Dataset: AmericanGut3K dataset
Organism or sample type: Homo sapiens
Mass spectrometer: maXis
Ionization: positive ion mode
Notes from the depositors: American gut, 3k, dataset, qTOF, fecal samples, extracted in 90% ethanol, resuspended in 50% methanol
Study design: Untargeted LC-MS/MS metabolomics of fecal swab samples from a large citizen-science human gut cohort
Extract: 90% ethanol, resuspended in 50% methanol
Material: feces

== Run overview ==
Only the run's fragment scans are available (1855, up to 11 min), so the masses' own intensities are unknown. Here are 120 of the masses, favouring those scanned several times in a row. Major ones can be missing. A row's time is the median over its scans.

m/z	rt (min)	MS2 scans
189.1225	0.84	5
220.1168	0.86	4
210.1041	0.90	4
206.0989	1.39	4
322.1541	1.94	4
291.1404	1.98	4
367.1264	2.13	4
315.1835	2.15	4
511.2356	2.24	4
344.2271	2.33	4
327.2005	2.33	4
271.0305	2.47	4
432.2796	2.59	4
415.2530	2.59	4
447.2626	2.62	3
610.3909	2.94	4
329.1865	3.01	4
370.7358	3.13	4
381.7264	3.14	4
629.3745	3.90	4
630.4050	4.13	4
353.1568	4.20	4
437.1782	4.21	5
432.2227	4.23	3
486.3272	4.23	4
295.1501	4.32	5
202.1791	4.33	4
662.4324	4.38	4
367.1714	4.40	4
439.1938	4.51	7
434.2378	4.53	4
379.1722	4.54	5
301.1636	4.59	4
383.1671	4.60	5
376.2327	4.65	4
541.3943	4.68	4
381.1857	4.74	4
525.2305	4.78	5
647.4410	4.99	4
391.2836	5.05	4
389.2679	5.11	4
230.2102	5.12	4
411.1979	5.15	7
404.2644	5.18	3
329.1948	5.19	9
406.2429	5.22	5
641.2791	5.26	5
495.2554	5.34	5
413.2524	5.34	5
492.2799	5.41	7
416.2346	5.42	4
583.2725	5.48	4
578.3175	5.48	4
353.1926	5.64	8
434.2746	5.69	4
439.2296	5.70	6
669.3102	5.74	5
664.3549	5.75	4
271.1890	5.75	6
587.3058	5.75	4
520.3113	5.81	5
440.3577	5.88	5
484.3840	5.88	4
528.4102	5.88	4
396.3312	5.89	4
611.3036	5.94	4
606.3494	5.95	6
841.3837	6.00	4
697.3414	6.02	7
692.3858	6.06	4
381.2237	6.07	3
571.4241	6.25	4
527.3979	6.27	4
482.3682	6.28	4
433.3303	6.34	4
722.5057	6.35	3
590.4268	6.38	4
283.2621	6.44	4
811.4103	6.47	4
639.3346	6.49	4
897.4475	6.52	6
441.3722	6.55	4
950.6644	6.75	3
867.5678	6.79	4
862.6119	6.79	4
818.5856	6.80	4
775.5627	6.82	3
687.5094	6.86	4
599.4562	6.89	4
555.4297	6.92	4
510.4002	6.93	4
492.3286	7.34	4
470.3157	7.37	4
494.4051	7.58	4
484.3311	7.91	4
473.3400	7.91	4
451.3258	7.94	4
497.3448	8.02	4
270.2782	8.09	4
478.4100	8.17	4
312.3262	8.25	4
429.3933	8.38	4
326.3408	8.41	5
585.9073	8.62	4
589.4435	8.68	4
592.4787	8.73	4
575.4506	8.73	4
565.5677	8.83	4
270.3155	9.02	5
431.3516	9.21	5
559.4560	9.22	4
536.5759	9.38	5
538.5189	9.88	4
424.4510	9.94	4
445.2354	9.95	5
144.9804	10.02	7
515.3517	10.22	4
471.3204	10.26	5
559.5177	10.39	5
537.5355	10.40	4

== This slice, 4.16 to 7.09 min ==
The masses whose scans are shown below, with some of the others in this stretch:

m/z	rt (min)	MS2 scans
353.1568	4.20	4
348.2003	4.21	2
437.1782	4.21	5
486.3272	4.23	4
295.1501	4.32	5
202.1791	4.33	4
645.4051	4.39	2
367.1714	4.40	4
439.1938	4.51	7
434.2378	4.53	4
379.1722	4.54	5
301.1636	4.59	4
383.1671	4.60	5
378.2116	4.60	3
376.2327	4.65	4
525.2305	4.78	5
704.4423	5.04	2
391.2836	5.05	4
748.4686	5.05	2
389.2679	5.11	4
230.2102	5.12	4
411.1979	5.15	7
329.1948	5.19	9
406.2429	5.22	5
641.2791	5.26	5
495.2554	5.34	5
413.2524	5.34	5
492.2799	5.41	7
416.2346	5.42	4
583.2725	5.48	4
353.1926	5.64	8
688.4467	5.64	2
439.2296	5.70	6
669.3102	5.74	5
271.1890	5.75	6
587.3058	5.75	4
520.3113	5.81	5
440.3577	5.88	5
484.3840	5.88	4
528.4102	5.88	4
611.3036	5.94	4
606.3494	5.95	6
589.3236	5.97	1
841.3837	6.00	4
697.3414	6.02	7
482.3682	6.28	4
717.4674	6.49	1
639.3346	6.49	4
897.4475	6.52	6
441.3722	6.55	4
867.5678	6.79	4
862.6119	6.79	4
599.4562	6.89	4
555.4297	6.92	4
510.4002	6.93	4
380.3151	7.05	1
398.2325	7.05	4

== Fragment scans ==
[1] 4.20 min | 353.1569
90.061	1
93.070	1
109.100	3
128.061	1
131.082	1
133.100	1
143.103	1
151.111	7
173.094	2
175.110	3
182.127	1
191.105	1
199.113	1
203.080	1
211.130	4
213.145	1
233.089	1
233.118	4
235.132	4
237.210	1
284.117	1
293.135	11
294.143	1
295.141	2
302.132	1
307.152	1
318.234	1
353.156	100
Ion C16H26NaO7+, likely [M+Na]+ of C16H26O7; structure open. Estimated probability 0.98.
Annotated peaks:
- 353.156 = C16H26NaO7+ (precursor)
- 307.152 = C15H24NaO5+
- 293.135 = C14H22NaO5+
- 235.132 = C14H19O3+
- 233.118 = C14H17O3+
- 213.145 = C10H22NaO3+
- 211.130 = C10H20NaO3+
- 191.105 = C12H15O2+
- 175.110 = C12H15O+
- 173.094 = C10H14NaO+
- 151.111 = C10H15O+
- 93.070 = C7H9+
Chance of each structure for C16H26O7 [M+Na]+:
- CC(=O)OCC1OC(C(C)C)C(C)C(OC(C)=O)C1OC(C)=O: 6%
- CC(=O)OCC(C)C1OC(OC(C)=O)C(OC(C)=O)C(C)C1C: 5%
- CCCC1OC(CC)C(OC(C)=O)C(OC(C)=O)C1OC(C)=O: 5%
- CCC(C)C1OC(OC(C)=O)C(OC(C)=O)C(OC(C)=O)C1C: 5%
- other: 79%

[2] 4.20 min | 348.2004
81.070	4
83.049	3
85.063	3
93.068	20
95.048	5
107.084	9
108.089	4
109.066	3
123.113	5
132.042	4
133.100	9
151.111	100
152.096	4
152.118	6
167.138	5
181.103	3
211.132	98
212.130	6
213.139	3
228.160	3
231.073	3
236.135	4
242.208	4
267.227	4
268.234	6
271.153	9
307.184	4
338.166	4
Appears at about the same time as scan 1, and the two masses fit one molecule, C16H26O7, as [M+Na]+ there and [M+NH4]+ here. So this ion is probably C16H30NO7+.
Annotated peaks:
- 271.153 = C14H23O5+
- 211.132 = C12H19O3+
- 151.111 = C10H15O+
- 133.100 = C10H13+
- 95.048 = C6H7O+

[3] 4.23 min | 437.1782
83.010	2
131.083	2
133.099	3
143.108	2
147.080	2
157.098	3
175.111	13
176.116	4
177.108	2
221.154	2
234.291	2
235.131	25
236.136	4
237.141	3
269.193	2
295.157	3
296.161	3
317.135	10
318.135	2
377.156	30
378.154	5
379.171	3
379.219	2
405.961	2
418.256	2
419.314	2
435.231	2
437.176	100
Ion C20H30NaO9+, likely [M+Na]+ of C20H30O9; structure open. Estimated probability 0.95. Class: Carboxylic acids and derivatives.
Annotated peaks:
- 437.176 = C20H30NaO9+ (precursor)
- 379.171 = C18H28NaO7+
- 377.156 = C18H26NaO7+
- 317.135 = C16H22NaO5+
- 221.154 = C14H21O2+
- 175.111 = C12H15O+
- 147.080 = C10H11O+
- 83.010 = C2H4NaO2+
Chance of each structure for C20H30O9 [M+Na]+:
- C=C(CCOC(C)=O)CC1CC(OC(C)=O)C(OC(C)=O)C(CCOC(C)=O)O1: 11%
- CC(=O)OC(C)CC(CC(CC1CC2CC(CC(=O)O2)O1)OC(C)=O)OC(C)=O (in silico): 9%
- CC(=O)OC(C)CC(CC(CC1CC(OC(C)=O)C=CO1)OC(C)=O)OC(C)=O (in silico): 5%
- C=CC(CC(COC(C)=O)OC(C)=O)OC(C=C)CC(COC(C)=O)OC(C)=O: 4%
- other: 71%

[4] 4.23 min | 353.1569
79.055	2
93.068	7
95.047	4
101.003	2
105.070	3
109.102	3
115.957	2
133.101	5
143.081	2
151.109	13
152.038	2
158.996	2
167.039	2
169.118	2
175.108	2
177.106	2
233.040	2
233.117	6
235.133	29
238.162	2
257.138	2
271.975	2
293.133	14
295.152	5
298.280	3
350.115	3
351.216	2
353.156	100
Ion C16H26NaO7+, likely [M+Na]+ of C16H26O7; structure open. Estimated probability 0.94.
Annotated peaks:
- 353.156 = C16H26NaO7+ (precursor)
- 257.138 = C13H21O5+
- 235.133 = C14H19O3+
- 233.117 = C14H17O3+
- 175.108 = C10H16NaO+
- 151.109 = C8H16NaO+
- 133.101 = C10H13+
- 109.102 = C8H13+
- 105.070 = C8H9+
- 95.047 = C4H8NaO+

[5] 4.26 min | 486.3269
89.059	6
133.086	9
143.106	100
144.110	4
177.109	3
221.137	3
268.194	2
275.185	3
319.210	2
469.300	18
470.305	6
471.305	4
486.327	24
Ion C22H48NO10+, likely [M+NH4]+ of C22H44O10; structure open. Estimated probability 0.96.
Annotated peaks:
- 486.327 = C22H48NO10+ (precursor)
- 469.300 = C22H45O10+
- 143.106 = C8H15O2+
- 89.059 = C4H9O2+
Chance of each structure for C22H44O10 [M+NH4]+:
- CCCCCC(=O)OCCOCCOCCOCCOCCOCCOCCOCCO: 45%
- other: 55%

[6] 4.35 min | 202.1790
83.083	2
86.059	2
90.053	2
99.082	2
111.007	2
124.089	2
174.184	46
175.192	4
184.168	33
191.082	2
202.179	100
Ion C11H24NO2+, likely [M+H]+ of C11H23NO2; structure open. Estimated probability 0.95.
Annotated peaks:
- 202.179 = C11H24NO2+ (precursor)
- 184.168 = C11H22NO+
- 174.184 = C10H24NO+
Chance of each structure for C11H23NO2 [M+H]+:
- CCCCCCCCN(C=O)CCO (in silico): 18%
- other: 82%

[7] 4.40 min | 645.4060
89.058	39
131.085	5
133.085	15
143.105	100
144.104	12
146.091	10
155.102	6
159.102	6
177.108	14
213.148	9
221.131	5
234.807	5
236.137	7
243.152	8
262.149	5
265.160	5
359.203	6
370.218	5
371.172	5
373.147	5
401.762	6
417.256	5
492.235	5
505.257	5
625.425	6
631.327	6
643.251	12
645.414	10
Ion formula C30H61O14+; adduct and structure open. Estimated probability 0.91.
Annotated peaks:
- 265.160 = C19H21O+
- 221.131 = C17H17+
- 213.148 = C12H21O3+
- 159.102 = C8H15O3+
- 143.105 = C8H15O2+
- 131.085 = C10H11+

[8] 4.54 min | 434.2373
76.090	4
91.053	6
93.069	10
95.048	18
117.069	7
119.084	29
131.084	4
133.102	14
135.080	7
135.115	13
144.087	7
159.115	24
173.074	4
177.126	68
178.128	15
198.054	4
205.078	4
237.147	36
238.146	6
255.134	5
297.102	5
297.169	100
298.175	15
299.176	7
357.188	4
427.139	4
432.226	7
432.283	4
Ion C20H36NO9+, likely [M+NH4]+ of C20H32O9; structure open. Estimated probability 0.95. Class: Carboxylic acids and derivatives.
Annotated peaks:
- 298.175 = C16H26O5+•
- 297.169 = C16H25O5+
- 237.147 = C14H21O3+
- 177.126 = C12H17O+
- 135.080 = C9H11O+
- 133.102 = C10H13+
- 119.084 = C9H11+
- 117.069 = C9H9+
- 95.048 = C6H7O+
- 93.069 = C7H9+
- 91.053 = C7H7+

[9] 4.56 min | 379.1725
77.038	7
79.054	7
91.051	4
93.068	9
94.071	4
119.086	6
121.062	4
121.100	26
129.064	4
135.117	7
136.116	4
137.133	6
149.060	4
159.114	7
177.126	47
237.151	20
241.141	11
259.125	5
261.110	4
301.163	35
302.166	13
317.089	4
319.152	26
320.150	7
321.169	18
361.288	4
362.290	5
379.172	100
Ion C18H28NaO7+, likely [M+Na]+ of C18H28O7; structure open. Estimated probability 0.94. Class: Carboxylic acids and derivatives.
Annotated peaks:
- 379.172 = C18H28NaO7+ (precursor)
- 321.169 = C18H25O5+
- 319.152 = C16H24NaO5+
- 177.126 = C10H18NaO+
- 149.060 = C9H9O2+
- 137.133 = C10H17+
- 135.117 = C10H15+
- 121.062 = C6H10NaO+
- 119.086 = C9H11+
- 79.054 = C6H7+
- 77.038 = C6H5+

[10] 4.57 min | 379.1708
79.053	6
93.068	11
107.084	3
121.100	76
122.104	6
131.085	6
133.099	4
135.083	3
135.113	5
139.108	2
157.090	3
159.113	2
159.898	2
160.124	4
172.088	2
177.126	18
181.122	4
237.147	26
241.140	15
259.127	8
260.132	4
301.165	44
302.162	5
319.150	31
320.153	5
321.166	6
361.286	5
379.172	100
Ion C18H28NaO7+, likely [M+Na]+ of C18H28O7; structure open. Estimated probability 0.97. Class: Carboxylic acids and derivatives.
Annotated peaks:
- 379.172 = C18H28NaO7+ (precursor)
- 321.166 = C16H26NaO5+
- 319.150 = C16H24NaO5+
- 301.165 = C15H25O6+
- 241.140 = C11H22NaO4+
- 181.122 = C11H17O2+
- 177.126 = C12H17O+
- 131.085 = C10H11+

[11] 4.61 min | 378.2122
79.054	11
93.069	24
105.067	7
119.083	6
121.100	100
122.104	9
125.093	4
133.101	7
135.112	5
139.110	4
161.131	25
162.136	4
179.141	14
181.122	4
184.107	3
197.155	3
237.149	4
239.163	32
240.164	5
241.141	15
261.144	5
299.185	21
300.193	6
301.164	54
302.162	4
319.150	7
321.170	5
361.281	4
Ion C17H32NO8+, likely [M+NH4]+ of C17H28O8; structure open. Estimated probability 0.96. Class: Carboxylic acids and derivatives.
Annotated peaks:
- 301.164 = C15H25O6+
- 299.185 = C16H27O5+
- 239.163 = C14H23O3+
- 181.122 = C11H17O2+
- 161.131 = C12H17+
- 139.110 = C9H15O+
- 133.101 = C10H13+
- 121.100 = C9H13+
- 93.069 = C7H9+
- 79.054 = C6H7+
Chance of each structure for C17H28O8 [M+NH4]+:
- [5-acetyloxy-3,3-bis(2-acetyloxyethyl)pentyl] acetate, CC(=O)OCCC(CCOC(C)=O)(CCOC(C)=O)CCOC(C)=O: 14%
- 4,6,8-triacetyloxynonan-2-yl acetate, CC(=O)OC(C)CC(CC(CC(C)OC(C)=O)OC(C)=O)OC(C)=O: 11%
- [(2R,3R,4R,5S)-3,4,5-triacetyloxynonan-2-yl] acetate, CCCCC(OC(C)=O)C(OC(C)=O)C(OC(C)=O)C(C)OC(C)=O: 6%
- CC(=O)OCC(CCCCCC(COC(C)=O)OC(C)=O)OC(C)=O (in silico): 3%
- other: 66%

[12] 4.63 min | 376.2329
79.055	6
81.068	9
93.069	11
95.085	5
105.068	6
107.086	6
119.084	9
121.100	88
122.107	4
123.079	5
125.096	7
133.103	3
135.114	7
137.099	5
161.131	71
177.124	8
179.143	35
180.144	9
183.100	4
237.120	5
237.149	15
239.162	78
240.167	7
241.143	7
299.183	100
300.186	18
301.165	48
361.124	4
Ion C18H34NO7+, likely [M+NH4]+ of C18H30O7; structure open. Estimated probability 0.98.
Annotated peaks:
- 301.165 = C15H25O6+
- 299.183 = C16H27O5+
- 241.143 = C13H21O4+
- 239.162 = C14H23O3+
- 179.143 = C12H19O+
- 125.096 = C8H13O+
- 121.100 = C9H13+
- 95.085 = C7H11+
- 93.069 = C7H9+
- 79.055 = C6H7+

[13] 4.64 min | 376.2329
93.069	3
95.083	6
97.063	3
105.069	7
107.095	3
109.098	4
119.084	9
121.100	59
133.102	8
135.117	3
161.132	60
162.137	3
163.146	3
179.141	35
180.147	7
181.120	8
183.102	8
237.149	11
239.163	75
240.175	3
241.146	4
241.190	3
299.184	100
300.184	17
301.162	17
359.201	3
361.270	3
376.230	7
Ion C18H34NO7+, likely [M+NH4]+ of C18H30O7; structure open. Estimated probability 0.97.
Annotated peaks:
- 376.230 = C18H34NO7+ (precursor)
- 299.184 = C16H27O5+
- 239.163 = C14H23O3+
- 183.102 = C10H15O3+
- 161.132 = C12H17+
- 121.100 = C9H13+
- 105.069 = C8H9+

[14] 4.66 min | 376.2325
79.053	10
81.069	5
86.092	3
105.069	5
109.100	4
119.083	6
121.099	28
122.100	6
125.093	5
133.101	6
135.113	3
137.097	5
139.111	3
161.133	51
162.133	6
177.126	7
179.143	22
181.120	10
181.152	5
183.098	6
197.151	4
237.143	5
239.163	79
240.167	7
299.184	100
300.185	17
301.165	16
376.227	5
Ion C18H34NO7+, likely [M+NH4]+ of C18H30O7; structure open. Estimated probability 0.98.
Annotated peaks:
- 301.165 = C15H25O6+
- 299.184 = C16H27O5+
- 239.163 = C14H23O3+
- 179.143 = C12H19O+
- 177.126 = C12H17O+
- 161.133 = C12H17+
- 133.101 = C10H13+
- 105.069 = C8H9+
- 81.069 = C6H9+

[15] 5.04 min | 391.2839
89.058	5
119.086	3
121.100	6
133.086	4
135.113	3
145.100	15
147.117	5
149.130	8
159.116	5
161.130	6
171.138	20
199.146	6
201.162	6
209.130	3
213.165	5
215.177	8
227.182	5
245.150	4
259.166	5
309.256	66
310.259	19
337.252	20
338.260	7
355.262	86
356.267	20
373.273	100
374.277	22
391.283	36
Formula C24H38O4, ion [M+H]+. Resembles 12-Ketolithocholic acid (CC(CCC(=O)O)C1CCC2C3CCC4CC(O)CCC4(C)C3CC(=O)C12C) but not peak for peak; possibly an isomer. (Lipids and lipid-like molecules / Steroids and steroid derivatives).
Annotated peaks:
- 391.283 = C24H39O4+ (precursor)
- 373.273 = C24H37O3+
- 355.262 = C24H35O2+
- 337.252 = C24H33O+
- 309.256 = C23H33+
- 213.165 = C16H21+

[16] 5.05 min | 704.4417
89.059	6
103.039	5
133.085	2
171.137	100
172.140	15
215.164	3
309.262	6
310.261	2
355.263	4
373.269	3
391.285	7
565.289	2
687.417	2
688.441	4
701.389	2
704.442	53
Ion C32H66NO15+, likely [M+NH4]+ of C32H62O15; structure open. Estimated probability 0.94. Class: Carboxylic acids and derivatives.
Annotated peaks:
- 704.442 = C32H66NO15+ (precursor)
- 355.263 = C24H35O2+
- 171.137 = C10H19O2+
- 103.039 = C4H7O3+
- 89.059 = C4H9O2+
Chance of each structure for C32H62O15 [M+NH4]+:
- CCCCCCCC(=O)OCCOCCOCCOCCOCCOCCOCCOCCOCCOCCOCCOCC(=O)O: 50%
- CCCCC(CC)C(=O)OCCOCCOCCOCCOCCOCCOCCOCCOCCOCCOCCOCC(=O)O: 19%
- other: 31%

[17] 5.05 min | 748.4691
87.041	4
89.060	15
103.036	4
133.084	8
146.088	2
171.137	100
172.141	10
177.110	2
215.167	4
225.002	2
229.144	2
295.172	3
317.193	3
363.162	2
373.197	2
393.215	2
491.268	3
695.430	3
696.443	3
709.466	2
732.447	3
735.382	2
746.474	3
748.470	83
Ion C34H70NO16+, likely [M+NH4]+ of C34H66O16; structure open. Estimated probability 0.94. Class: Carboxylic acids and derivatives.
Annotated peaks:
- 748.470 = C34H70NO16+ (precursor)
- 171.137 = C10H19O2+
- 89.060 = C4H9O2+
Chance of each structure for C34H66O16 [M+NH4]+:
- CCCCCCCC(=O)OCCOCCOCCOCCOCCOCCOCCOCCOCCOCCOCCOCCOCC(=O)O: 46%
- other: 54%

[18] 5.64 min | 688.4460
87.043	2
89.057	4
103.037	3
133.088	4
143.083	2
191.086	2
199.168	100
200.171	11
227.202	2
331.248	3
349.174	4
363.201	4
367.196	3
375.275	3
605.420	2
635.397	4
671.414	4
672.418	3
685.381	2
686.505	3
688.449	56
Ion C32H66NO14+, likely [M+NH4]+ of C32H62O14; structure open. Estimated probability 0.94. Class: Carboxylic acids and derivatives.
Annotated peaks:
- 688.449 = C32H66NO14+ (precursor)
- 199.168 = C12H23O2+
Chance of each structure for C32H62O14 [M+NH4]+:
- CCCCCCCCCC(=O)OCCOCCOCCOCCOCCOCCOCCOCCOCCOCCOCC(=O)O: 50%
- CCCCCCCCCC(=O)OCCOC(=O)COCCOCCOCCOCCOCCOCCOCCOCCOCCO (in silico): 5%
- other: 45%

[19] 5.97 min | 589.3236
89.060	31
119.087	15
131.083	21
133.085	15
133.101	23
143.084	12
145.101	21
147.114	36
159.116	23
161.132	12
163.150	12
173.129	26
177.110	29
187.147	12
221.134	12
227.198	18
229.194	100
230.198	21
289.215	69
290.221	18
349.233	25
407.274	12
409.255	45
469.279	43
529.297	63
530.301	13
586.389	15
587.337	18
Fragments with one fitting formula: 161.132 C12H17+, 159.116 C12H15+, 145.101 C11H13+, 143.084 C11H11+, 133.101 C10H13+, 89.060 C4H9O2+.

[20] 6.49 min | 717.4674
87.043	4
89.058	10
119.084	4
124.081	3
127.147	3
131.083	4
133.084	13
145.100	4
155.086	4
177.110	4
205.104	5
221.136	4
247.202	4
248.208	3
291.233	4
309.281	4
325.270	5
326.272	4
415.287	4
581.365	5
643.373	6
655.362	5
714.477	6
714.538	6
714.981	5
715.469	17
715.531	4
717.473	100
Fragments with one fitting formula: 155.086 C12H11+, 145.100 C11H13+, 127.147 C9H19+, 87.043 C4H7O2+.

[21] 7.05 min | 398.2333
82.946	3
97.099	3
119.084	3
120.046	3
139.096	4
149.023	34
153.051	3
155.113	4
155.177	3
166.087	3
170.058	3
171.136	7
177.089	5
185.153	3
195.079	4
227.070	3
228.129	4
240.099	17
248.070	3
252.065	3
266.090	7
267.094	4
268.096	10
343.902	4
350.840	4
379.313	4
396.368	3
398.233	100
Ion formula probably C24H32NO4+. A better scan would help confirm this.

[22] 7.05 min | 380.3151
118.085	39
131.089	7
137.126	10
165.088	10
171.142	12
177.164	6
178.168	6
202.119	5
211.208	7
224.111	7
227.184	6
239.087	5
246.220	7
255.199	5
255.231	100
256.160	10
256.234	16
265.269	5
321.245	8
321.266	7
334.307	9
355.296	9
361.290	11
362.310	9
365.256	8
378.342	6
Ion formula C23H42NO3+; adduct and structure open. Estimated probability 0.94.
Annotated peaks:
- 255.231 = C16H31O2+
- 246.220 = C17H28N+
- 177.164 = C13H21+
- 118.085 = C5H12NO2+

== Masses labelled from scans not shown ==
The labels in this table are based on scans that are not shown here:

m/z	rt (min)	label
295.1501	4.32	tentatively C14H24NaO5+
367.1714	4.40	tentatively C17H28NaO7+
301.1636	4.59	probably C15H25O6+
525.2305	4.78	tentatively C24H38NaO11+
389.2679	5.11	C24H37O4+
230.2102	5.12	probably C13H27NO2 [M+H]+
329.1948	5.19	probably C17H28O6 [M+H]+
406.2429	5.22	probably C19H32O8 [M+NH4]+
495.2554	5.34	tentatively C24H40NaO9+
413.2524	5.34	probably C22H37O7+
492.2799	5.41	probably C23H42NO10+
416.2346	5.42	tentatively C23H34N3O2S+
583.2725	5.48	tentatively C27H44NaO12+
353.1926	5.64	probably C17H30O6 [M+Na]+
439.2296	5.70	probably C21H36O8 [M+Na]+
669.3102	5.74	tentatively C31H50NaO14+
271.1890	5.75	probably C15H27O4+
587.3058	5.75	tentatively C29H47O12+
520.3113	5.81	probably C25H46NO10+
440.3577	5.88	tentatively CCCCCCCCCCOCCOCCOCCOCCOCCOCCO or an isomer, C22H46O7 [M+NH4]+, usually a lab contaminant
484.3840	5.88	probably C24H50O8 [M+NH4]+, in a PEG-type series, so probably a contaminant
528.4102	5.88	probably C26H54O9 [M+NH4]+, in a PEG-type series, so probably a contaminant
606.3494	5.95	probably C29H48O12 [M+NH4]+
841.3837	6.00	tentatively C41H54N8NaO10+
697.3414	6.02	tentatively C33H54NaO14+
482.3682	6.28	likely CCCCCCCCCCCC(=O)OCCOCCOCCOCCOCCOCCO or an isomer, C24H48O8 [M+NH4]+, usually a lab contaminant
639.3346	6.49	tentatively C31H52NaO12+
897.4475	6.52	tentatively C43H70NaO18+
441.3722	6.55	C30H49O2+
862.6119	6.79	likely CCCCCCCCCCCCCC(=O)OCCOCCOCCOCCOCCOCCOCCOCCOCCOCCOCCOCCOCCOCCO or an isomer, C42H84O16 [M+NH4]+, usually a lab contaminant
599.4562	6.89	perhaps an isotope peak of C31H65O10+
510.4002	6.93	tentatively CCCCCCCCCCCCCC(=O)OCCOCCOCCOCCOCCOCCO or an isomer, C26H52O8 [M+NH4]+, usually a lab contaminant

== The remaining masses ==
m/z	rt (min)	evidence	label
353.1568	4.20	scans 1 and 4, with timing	probably [M+Na]+ of the molecule that gives 348.2003 (C16H26O7)
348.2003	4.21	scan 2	probably C16H26O7 [M+NH4]+
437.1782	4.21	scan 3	probably C20H30O9 [M+Na]+
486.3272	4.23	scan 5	probably C22H44O10 [M+NH4]+, in a PEG-type series, so probably a contaminant
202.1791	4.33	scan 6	probably C11H23NO2 [M+H]+
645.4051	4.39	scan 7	C30H61O14+, in a PEG-type series, so probably a contaminant
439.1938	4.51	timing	probably [M+Na]+ of the molecule that gives 434.2378 (C20H32O9)
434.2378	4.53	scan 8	probably C20H32O9 [M+NH4]+
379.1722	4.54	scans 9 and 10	probably C18H28O7 [M+Na]+
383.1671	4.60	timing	probably [M+Na]+ of the molecule that gives 378.2116 (C17H28O8)
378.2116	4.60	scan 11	probably C17H28O8 [M+NH4]+
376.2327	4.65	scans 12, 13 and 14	probably C18H30O7 [M+NH4]+
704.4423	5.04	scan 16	probably C32H62O15 [M+NH4]+
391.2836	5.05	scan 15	tentatively 12-Ketolithocholic acid or an isomer, C24H38O4 [M+H]+
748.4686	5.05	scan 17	probably C34H66O16 [M+NH4]+
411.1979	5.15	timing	probably [M+Na]+ of the molecule that gives 406.2429 (C19H32O8)
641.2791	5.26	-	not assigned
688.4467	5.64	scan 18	probably C32H62O14 [M+NH4]+, in a PEG-type series, so probably a contaminant
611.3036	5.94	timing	probably [M+Na]+ of the molecule that gives 606.3494 (C29H48O12)
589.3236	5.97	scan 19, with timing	probably [M+H]+ of the molecule that gives 606.3494 (C29H48O12)
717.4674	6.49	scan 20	not assigned
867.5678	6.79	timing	probably [M+Na]+ of the molecule that gives 862.6119 (C42H84O16), usually a lab contaminant
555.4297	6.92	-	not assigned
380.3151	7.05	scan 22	C23H42NO3+
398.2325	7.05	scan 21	tentatively C24H32NO4+

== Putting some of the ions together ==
- At 4.21 min, 2 masses probably come from one molecule, C16H26O7: 348.2003 [M+NH4]+ and 353.1568 [M+Na]+.
- At 4.53 min, 2 masses probably come from one molecule, C20H32O9: 434.2378 [M+NH4]+ and 439.1938 [M+Na]+.
- At 4.60 min, 2 masses probably come from one molecule, C17H28O8: 378.2116 [M+NH4]+ and 383.1671 [M+Na]+.
- At 5.22 min, 2 masses probably come from one molecule, C19H32O8: 406.2429 [M+NH4]+ and 411.1979 [M+Na]+.
- At 5.95 min, 3 masses probably come from one molecule, C29H48O12: 606.3494 [M+NH4]+, 589.3236 [M+H]+ and 611.3036 [M+Na]+.
- At 6.79 min, 2 masses probably come from one molecule, likely CCCCCCCCCCCCCC(=O)OCCOCCOCCOCCOCCOCCOCCOCCOCCOCCOCCOCCOCCOCCO or an isomer (C42H84O16), usually a lab contaminant: 862.6119 [M+NH4]+ and 867.5678 [M+Na]+.